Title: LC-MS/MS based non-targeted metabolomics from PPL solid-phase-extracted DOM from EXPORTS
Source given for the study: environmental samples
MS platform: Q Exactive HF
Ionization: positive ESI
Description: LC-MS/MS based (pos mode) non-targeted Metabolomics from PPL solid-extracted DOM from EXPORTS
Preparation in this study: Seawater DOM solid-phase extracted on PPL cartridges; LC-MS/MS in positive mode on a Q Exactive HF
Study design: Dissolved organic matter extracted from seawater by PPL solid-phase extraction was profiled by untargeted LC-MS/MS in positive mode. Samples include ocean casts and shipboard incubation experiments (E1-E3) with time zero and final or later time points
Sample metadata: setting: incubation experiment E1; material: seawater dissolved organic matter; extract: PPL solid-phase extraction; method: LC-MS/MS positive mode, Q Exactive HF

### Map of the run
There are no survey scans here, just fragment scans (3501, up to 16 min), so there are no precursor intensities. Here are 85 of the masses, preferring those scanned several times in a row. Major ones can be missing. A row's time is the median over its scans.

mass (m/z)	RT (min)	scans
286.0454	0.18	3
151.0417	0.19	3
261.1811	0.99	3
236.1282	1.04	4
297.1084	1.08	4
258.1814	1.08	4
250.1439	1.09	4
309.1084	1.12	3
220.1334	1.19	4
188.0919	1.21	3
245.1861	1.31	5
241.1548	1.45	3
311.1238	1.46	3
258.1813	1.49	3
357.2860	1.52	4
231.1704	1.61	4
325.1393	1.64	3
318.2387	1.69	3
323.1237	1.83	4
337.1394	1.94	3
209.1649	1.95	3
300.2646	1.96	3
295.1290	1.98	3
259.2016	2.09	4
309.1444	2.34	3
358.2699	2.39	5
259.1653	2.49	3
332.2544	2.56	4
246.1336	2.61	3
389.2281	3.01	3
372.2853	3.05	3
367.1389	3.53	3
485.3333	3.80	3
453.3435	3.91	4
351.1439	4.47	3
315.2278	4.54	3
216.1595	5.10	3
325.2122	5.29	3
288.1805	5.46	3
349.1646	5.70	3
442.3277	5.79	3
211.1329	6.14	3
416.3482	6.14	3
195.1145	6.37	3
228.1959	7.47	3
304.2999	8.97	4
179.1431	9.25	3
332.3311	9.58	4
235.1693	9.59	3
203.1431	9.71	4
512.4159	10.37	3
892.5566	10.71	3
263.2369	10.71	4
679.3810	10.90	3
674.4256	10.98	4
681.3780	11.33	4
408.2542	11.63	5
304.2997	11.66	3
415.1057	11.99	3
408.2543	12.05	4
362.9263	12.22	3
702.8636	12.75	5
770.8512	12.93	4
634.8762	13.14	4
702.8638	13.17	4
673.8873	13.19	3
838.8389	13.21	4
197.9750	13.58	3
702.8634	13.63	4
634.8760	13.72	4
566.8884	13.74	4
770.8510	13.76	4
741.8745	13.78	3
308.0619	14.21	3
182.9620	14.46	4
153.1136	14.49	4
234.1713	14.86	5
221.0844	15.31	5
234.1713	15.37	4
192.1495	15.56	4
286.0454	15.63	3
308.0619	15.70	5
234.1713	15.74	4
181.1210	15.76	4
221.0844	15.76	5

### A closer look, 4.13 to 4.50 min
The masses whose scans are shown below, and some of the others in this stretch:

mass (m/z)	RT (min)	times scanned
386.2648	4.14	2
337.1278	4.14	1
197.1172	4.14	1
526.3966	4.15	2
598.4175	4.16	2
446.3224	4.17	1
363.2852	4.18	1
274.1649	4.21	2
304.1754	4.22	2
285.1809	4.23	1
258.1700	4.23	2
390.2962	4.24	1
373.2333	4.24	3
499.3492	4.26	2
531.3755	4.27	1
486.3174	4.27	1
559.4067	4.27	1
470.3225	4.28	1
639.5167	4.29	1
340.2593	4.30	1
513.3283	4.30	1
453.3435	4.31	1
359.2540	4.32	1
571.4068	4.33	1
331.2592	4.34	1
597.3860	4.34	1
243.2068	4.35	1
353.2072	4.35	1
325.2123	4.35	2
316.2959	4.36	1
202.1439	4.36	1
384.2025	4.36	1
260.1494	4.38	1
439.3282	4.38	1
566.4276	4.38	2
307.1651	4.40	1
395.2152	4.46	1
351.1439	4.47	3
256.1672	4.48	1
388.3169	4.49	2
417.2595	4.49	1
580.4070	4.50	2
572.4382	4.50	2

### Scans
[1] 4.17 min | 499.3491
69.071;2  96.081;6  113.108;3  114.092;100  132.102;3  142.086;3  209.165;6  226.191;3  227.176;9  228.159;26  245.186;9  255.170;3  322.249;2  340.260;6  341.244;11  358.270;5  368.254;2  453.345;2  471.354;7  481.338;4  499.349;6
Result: Likely formula C25H46N4O6 ([M+H]+, ion C25H47N4O6+). (p = 0.94). Likely class: Fatty Acyls.
Structure candidates for C25H46N4O6 [M+H]+, most likely first:
  0.14 COC(=O)CCCCC(=O)NCCCCCC(=O)NCCCCCC(=O)NCCCCCC(N)=O (in silico)
  0.86 other
Fragment ions:
  96.081 = C6H10N+
  114.092 = C6H12NO+
  209.165 = C12H21N2O+
  227.176 = C12H23N2O2+
  228.159 = C12H22NO3+
  245.186 = C12H25N2O3+
  340.260 = C18H34N3O3+ (loss of C7H13NO3)
  341.244 = C18H33N2O4+ (loss of C7H14N2O2)
  358.270 = C18H36N3O4+ (loss of C7H11NO2)
  471.354 = C24H47N4O5+ (loss of CO)
  499.349 = precursor

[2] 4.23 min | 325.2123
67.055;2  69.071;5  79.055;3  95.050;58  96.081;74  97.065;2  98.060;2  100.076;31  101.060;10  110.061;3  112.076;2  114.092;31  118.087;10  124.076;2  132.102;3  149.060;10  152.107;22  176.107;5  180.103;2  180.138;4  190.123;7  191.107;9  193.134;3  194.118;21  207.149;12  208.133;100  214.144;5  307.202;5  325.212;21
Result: Composition C17H29N2O4+; not identified further. (p = 1.00).
Fragment ions:
  69.071 = C5H9+
  95.050 = C6H7O+
  96.081 = C6H10N+
  100.076 = C5H10NO+
  101.060 = C5H9O2+
  114.092 = C6H12NO+
  118.087 = C5H12NO2+
  149.060 = C9H9O2+ (loss of C8H20N2O2)
  152.107 = C9H14NO+ (loss of C8H15NO3)
  176.107 = C11H14NO+ (loss of C6H15NO3)
  190.123 = C12H16NO+ (loss of C5H13NO3)
  191.107 = C12H15O2+ (loss of C5H14N2O2)
  194.118 = C11H16NO2+ (loss of C6H13NO2)
  207.149 = C12H19N2O+ (loss of C5H10O3)
  208.133 = C12H18NO2+ (loss of C5H11NO2)
  214.144 = C11H20NO3+ (loss of C6H9NO)
  307.202 = C17H27N2O3+ (loss of H2O)
  325.212 = precursor

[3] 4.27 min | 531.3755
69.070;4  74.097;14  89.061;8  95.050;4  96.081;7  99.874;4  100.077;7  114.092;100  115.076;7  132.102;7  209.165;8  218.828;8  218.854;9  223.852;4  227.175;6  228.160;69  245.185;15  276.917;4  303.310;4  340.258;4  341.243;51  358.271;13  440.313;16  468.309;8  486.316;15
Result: Tentative composition C26H51N4O7+. Another ion of the same compound would help confirm this. (p = 0.77).
Fragment ions:
  69.070 = C5H9+
  74.097 = C4H12N+
  96.081 = C6H10N+
  100.077 = C5H10NO+
  114.092 = C6H12NO+
  115.076 = C6H11O2+
  132.102 = C6H14NO2+
  209.165 = C12H21N2O+
  228.160 = C12H22NO3+
  358.271 = C18H36N3O4+ (loss of C8H15NO3)
  440.313 = C23H42N3O5+ (loss of C3H9NO2)
  468.309 = C24H42N3O6+

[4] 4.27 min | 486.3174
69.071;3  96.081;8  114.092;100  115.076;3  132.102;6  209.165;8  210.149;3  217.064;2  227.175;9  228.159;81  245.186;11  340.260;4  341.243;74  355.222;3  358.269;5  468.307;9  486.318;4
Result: Composition C24H44N3O7+; not identified further. May be an in-source fragment. (p = 0.99).
Fragment ions:
  96.081 = C6H10N+
  114.092 = C6H12NO+
  132.102 = C6H14NO2+
  209.165 = C12H21N2O+
  227.175 = C12H23N2O2+
  228.159 = C12H22NO3+
  245.186 = C12H25N2O3+
  340.260 = C18H34N3O3+ (loss of C6H10O4)
  341.243 = C18H33N2O4+ (loss of C6H11NO3)
  468.307 = C24H42N3O6+ (loss of H2O)
  486.318 = precursor

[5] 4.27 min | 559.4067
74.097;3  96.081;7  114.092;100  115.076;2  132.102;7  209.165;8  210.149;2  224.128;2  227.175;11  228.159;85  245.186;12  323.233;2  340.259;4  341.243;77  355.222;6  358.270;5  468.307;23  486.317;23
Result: Likely formula C28H51N3O7 ([M+NH4]+, ion C28H55N4O7+). (p = 0.86).
Fragment ions:
  96.081 = C6H10N+
  114.092 = C6H12NO+
  132.102 = C6H14NO2+
  209.165 = C12H21N2O+
  228.159 = C12H22NO3+
  245.186 = C12H25N2O3+
  486.317 = C24H44N3O7+ (loss of C4H11N)

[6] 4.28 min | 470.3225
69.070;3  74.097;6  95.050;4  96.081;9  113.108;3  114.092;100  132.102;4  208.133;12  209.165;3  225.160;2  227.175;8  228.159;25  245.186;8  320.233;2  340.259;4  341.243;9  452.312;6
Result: Tentative composition C24H44N3O6+. (p = 0.61).
Fragment ions:
  74.097 = C4H12N+
  96.081 = C6H10N+
  114.092 = C6H12NO+
  132.102 = C6H14NO2+
  208.133 = C12H18NO2+
  227.175 = C12H23N2O2+
  228.159 = C12H22NO3+
  245.186 = C12H25N2O3+
  341.243 = C18H33N2O4+ (loss of C6H11NO2)
  452.312 = C24H42N3O5+ (loss of H2O)

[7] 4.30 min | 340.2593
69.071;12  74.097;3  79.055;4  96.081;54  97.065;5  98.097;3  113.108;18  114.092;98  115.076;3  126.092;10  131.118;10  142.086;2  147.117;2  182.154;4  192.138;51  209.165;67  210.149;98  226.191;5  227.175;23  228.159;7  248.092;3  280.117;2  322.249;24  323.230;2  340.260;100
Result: Composition C18H34N3O3+; not identified further. (p = 0.99).
Fragment ions:
  69.071 = C5H9+
  79.055 = C6H7+
  96.081 = C6H10N+
  97.065 = C6H9O+
  113.108 = C6H13N2+
  114.092 = C6H12NO+
  126.092 = C7H12NO+
  131.118 = C6H15N2O+
  192.138 = C12H18NO+ (loss of C6H16N2O2)
  209.165 = C12H21N2O+ (loss of C6H13NO2)
  210.149 = C12H20NO2+ (loss of C6H14N2O)
  226.191 = C12H24N3O+ (loss of C6H10O2)
  227.175 = C12H23N2O2+ (loss of C6H11NO)
  228.159 = C12H22NO3+ (loss of C6H12N2)
  340.260 = precursor

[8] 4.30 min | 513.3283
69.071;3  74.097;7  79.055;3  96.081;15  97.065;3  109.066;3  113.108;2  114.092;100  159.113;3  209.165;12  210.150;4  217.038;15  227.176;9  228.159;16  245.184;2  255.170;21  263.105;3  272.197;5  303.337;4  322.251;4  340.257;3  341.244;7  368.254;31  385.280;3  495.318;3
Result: Tentative composition C25H45N4O7+. Another ion of the same compound would help confirm this. (p = 0.85).
Fragment ions:
  74.097 = C4H12N+
  96.081 = C6H10N+
  114.092 = C6H12NO+
  209.165 = C12H21N2O+
  217.038 = C11H7NO4+•
  227.176 = C12H23N2O2+
  255.170 = C13H23N2O3+
  272.197 = C13H26N3O3+
  341.244 = C18H33N2O4+ (loss of C7H12N2O3)

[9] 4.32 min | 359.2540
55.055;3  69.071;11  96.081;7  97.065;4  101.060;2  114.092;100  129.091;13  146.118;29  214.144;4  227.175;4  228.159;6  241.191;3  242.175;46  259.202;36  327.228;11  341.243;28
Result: Composition C18H35N2O5+; not identified further. (p = 1.00). Likely class: Fatty Acyls.
Fragment ions:
  69.071 = C5H9+
  96.081 = C6H10N+
  114.092 = C6H12NO+
  129.091 = C7H13O2+
  146.118 = C7H16NO2+
  227.175 = C12H23N2O2+ (loss of C6H12O3)
  228.159 = C12H22NO3+ (loss of C6H13NO2)
  242.175 = C13H24NO3+ (loss of C5H11NO2)
  259.202 = C13H27N2O3+ (loss of C5H8O2)
  327.228 = C17H31N2O4+ (loss of CH4O)
  341.243 = C18H33N2O4+ (loss of H2O)

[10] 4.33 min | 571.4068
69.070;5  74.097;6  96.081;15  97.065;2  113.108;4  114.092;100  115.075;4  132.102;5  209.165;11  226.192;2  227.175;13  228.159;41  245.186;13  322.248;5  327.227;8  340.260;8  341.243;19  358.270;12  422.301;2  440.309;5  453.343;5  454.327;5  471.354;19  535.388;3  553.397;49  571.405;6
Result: Likely formula C29H54N4O7 ([M+H]+, ion C29H55N4O7+). (p = 0.95).
Structure candidates for C29H54N4O7 [M+H]+, most likely first:
  0.43 CC(C)(C)OC(=O)NCCCCCC(=O)NCCCCCC(=O)NCCCCCC(=O)NCCCCCC(=O)O
  0.57 other
Fragment ions:
  69.070 = C5H9+
  74.097 = C4H12N+
  96.081 = C6H10N+
  114.092 = C6H12NO+
  132.102 = C6H14NO2+
  209.165 = C12H21N2O+
  227.175 = C12H23N2O2+
  228.159 = C12H22NO3+
  245.186 = C12H25N2O3+
  340.260 = C18H34N3O3+
  553.397 = C29H53N4O6+ (loss of H2O)
  571.405 = precursor

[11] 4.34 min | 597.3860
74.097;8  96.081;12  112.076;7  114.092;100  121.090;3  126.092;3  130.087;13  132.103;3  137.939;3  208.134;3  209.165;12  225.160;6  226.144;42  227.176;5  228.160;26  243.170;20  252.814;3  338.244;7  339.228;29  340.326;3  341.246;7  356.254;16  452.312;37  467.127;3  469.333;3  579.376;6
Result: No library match. No formula scored well. Low-mass fragments fit 130.087 C6H12NO2+, 114.092 C6H12NO+, 112.076 C6H10NO+, 96.081 C6H10N+.

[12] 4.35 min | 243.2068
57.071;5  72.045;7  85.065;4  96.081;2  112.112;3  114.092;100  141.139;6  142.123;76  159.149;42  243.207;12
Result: Composition C13H27N2O2+; not identified further. (p = 1.00). Likely class: Fatty Acyls.
Fragment ions:
  57.071 = C4H9+ (loss of C9H18N2O2)
  72.045 = C3H6NO+ (loss of C10H21NO)
  85.065 = C5H9O+ (loss of C8H18N2O)
  114.092 = C6H12NO+ (loss of C7H15NO)
  141.139 = C8H17N2+ (loss of C5H10O2)
  142.123 = C8H16NO+ (loss of C5H11NO)
  159.149 = C8H19N2O+ (loss of C5H8O)
  243.207 = precursor

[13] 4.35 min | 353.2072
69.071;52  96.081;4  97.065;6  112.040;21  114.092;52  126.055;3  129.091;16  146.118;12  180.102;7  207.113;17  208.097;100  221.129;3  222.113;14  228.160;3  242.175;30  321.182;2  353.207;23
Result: Likely formula C18H28N2O5 ([M+H]+, ion C18H29N2O5+). (p = 0.94).
Fragment ions:
  69.071 = C5H9+
  97.065 = C6H9O+
  112.040 = C5H6NO2+
  114.092 = C6H12NO+
  129.091 = C7H13O2+
  146.118 = C7H16NO2+
  180.102 = C10H14NO2+ (loss of C8H15NO3)
  207.113 = C11H15N2O2+ (loss of C7H14O3)
  208.097 = C11H14NO3+ (loss of C7H15NO2)
  222.113 = C12H16NO3+ (loss of C6H13NO2)
  242.175 = C13H24NO3+ (loss of C5H5NO2)
  353.207 = precursor

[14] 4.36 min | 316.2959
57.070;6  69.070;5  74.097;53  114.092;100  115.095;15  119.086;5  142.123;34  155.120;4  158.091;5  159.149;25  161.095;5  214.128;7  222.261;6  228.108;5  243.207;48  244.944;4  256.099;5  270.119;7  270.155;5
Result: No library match. Candidate ion formulas, none certain: C17H38N3O2+, score 0.65. Top candidate: [M+H]+ of C17H37N3O2. Under C17H38N3O2+: peaks explained: 243.207 C13H27N2O2+, 159.149 C8H19N2O+, 142.123 C8H16NO+, 119.086 C9H11+, 114.092 C6H12NO+, 74.097 C4H12N+, 69.070 C5H9+, 57.070 C4H9+.

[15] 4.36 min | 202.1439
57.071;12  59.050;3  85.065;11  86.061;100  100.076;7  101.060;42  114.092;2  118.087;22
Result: Likely formula C10H19NO3 ([M+H]+, ion C10H20NO3+). (p = 0.96). Likely class: Carboxylic acids and derivatives.
Structure candidates for C10H19NO3 [M+H]+, most likely first:
  0.18 Val-C5:0, CCCCC(=O)NC(C(=O)O)C(C)C
  0.04 CC(C)CC(=O)NC(C(=O)O)C(C)C
  0.78 other
Fragment ions:
  57.071 = C4H9+ (loss of C6H11NO3)
  85.065 = C5H9O+ (loss of C5H11NO2)
  86.061 = C4H8NO+ (loss of C6H12O2)
  100.076 = C5H10NO+ (loss of C5H10O2)
  101.060 = C5H9O2+ (loss of C5H11NO)
  118.087 = C5H12NO2+ (loss of C5H8O)

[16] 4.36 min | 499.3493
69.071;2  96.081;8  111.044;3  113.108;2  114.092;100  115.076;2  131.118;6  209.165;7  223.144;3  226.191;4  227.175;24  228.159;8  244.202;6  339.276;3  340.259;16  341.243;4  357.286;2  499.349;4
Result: Likely formula C25H46N4O6 ([M+H]+, ion C25H47N4O6+). (p = 0.99).
Structure candidates for C25H46N4O6 [M+H]+, most likely first:
  0.14 COC(=O)CCCCC(=O)NCCCCCC(=O)NCCCCCC(=O)NCCCCCC(N)=O (in silico)
  0.86 other
Fragment ions:
  96.081 = C6H10N+
  114.092 = C6H12NO+
  131.118 = C6H15N2O+
  209.165 = C12H21N2O+
  227.175 = C12H23N2O2+
  228.159 = C12H22NO3+
  244.202 = C12H26N3O2+
  340.259 = C18H34N3O3+ (loss of C7H13NO3)
  341.243 = C18H33N2O4+ (loss of C7H14N2O2)
  499.349 = precursor

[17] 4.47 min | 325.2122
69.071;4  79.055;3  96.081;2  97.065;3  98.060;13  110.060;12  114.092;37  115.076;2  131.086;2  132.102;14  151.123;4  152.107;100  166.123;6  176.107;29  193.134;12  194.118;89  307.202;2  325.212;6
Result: Composition C17H29N2O4+; not identified further. (p = 0.99).
Fragment ions:
  98.060 = C5H8NO+
  110.060 = C6H8NO+
  114.092 = C6H12NO+
  132.102 = C6H14NO2+ (loss of C11H15NO2)
  152.107 = C9H14NO+ (loss of C8H15NO3)
  166.123 = C10H16NO+ (loss of C7H13NO3)
  176.107 = C11H14NO+ (loss of C6H15NO3)
  193.134 = C11H17N2O+ (loss of C6H12O3)
  194.118 = C11H16NO2+ (loss of C6H13NO2)
  325.212 = precursor

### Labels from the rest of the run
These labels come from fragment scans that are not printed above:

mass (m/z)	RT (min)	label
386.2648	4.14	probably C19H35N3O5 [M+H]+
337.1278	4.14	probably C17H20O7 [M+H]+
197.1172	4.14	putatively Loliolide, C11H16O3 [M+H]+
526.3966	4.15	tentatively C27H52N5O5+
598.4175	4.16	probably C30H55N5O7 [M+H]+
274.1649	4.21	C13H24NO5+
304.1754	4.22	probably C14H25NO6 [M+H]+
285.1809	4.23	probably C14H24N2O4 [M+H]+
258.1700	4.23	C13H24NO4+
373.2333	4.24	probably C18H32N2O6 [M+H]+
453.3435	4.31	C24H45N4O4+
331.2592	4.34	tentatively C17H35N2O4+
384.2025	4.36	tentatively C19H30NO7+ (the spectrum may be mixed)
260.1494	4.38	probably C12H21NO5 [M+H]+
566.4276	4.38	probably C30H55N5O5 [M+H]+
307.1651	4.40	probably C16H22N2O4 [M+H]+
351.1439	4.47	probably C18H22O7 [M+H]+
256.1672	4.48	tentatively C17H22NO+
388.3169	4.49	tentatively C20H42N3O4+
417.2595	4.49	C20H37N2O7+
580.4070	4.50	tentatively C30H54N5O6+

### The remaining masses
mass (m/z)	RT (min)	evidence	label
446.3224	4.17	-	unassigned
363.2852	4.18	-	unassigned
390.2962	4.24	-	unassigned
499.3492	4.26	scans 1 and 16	probably C25H46N4O6 [M+H]+
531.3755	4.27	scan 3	tentatively C26H51N4O7+
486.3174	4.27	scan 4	C24H44N3O7+
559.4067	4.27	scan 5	probably C28H51N3O7 [M+NH4]+
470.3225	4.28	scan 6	tentatively C24H44N3O6+
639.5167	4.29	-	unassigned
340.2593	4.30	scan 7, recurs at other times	C18H34N3O3+ (perhaps background, or a peak's tail)
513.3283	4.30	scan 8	tentatively C25H45N4O7+
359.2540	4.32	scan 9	C18H35N2O5+
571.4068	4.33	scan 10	probably C29H54N4O7 [M+H]+
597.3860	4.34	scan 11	unassigned
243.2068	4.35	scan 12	C13H27N2O2+
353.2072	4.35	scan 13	probably C18H28N2O5 [M+H]+
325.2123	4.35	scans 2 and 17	C17H29N2O4+
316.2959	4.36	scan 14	unassigned
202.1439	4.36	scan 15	probably C10H19NO3 [M+H]+
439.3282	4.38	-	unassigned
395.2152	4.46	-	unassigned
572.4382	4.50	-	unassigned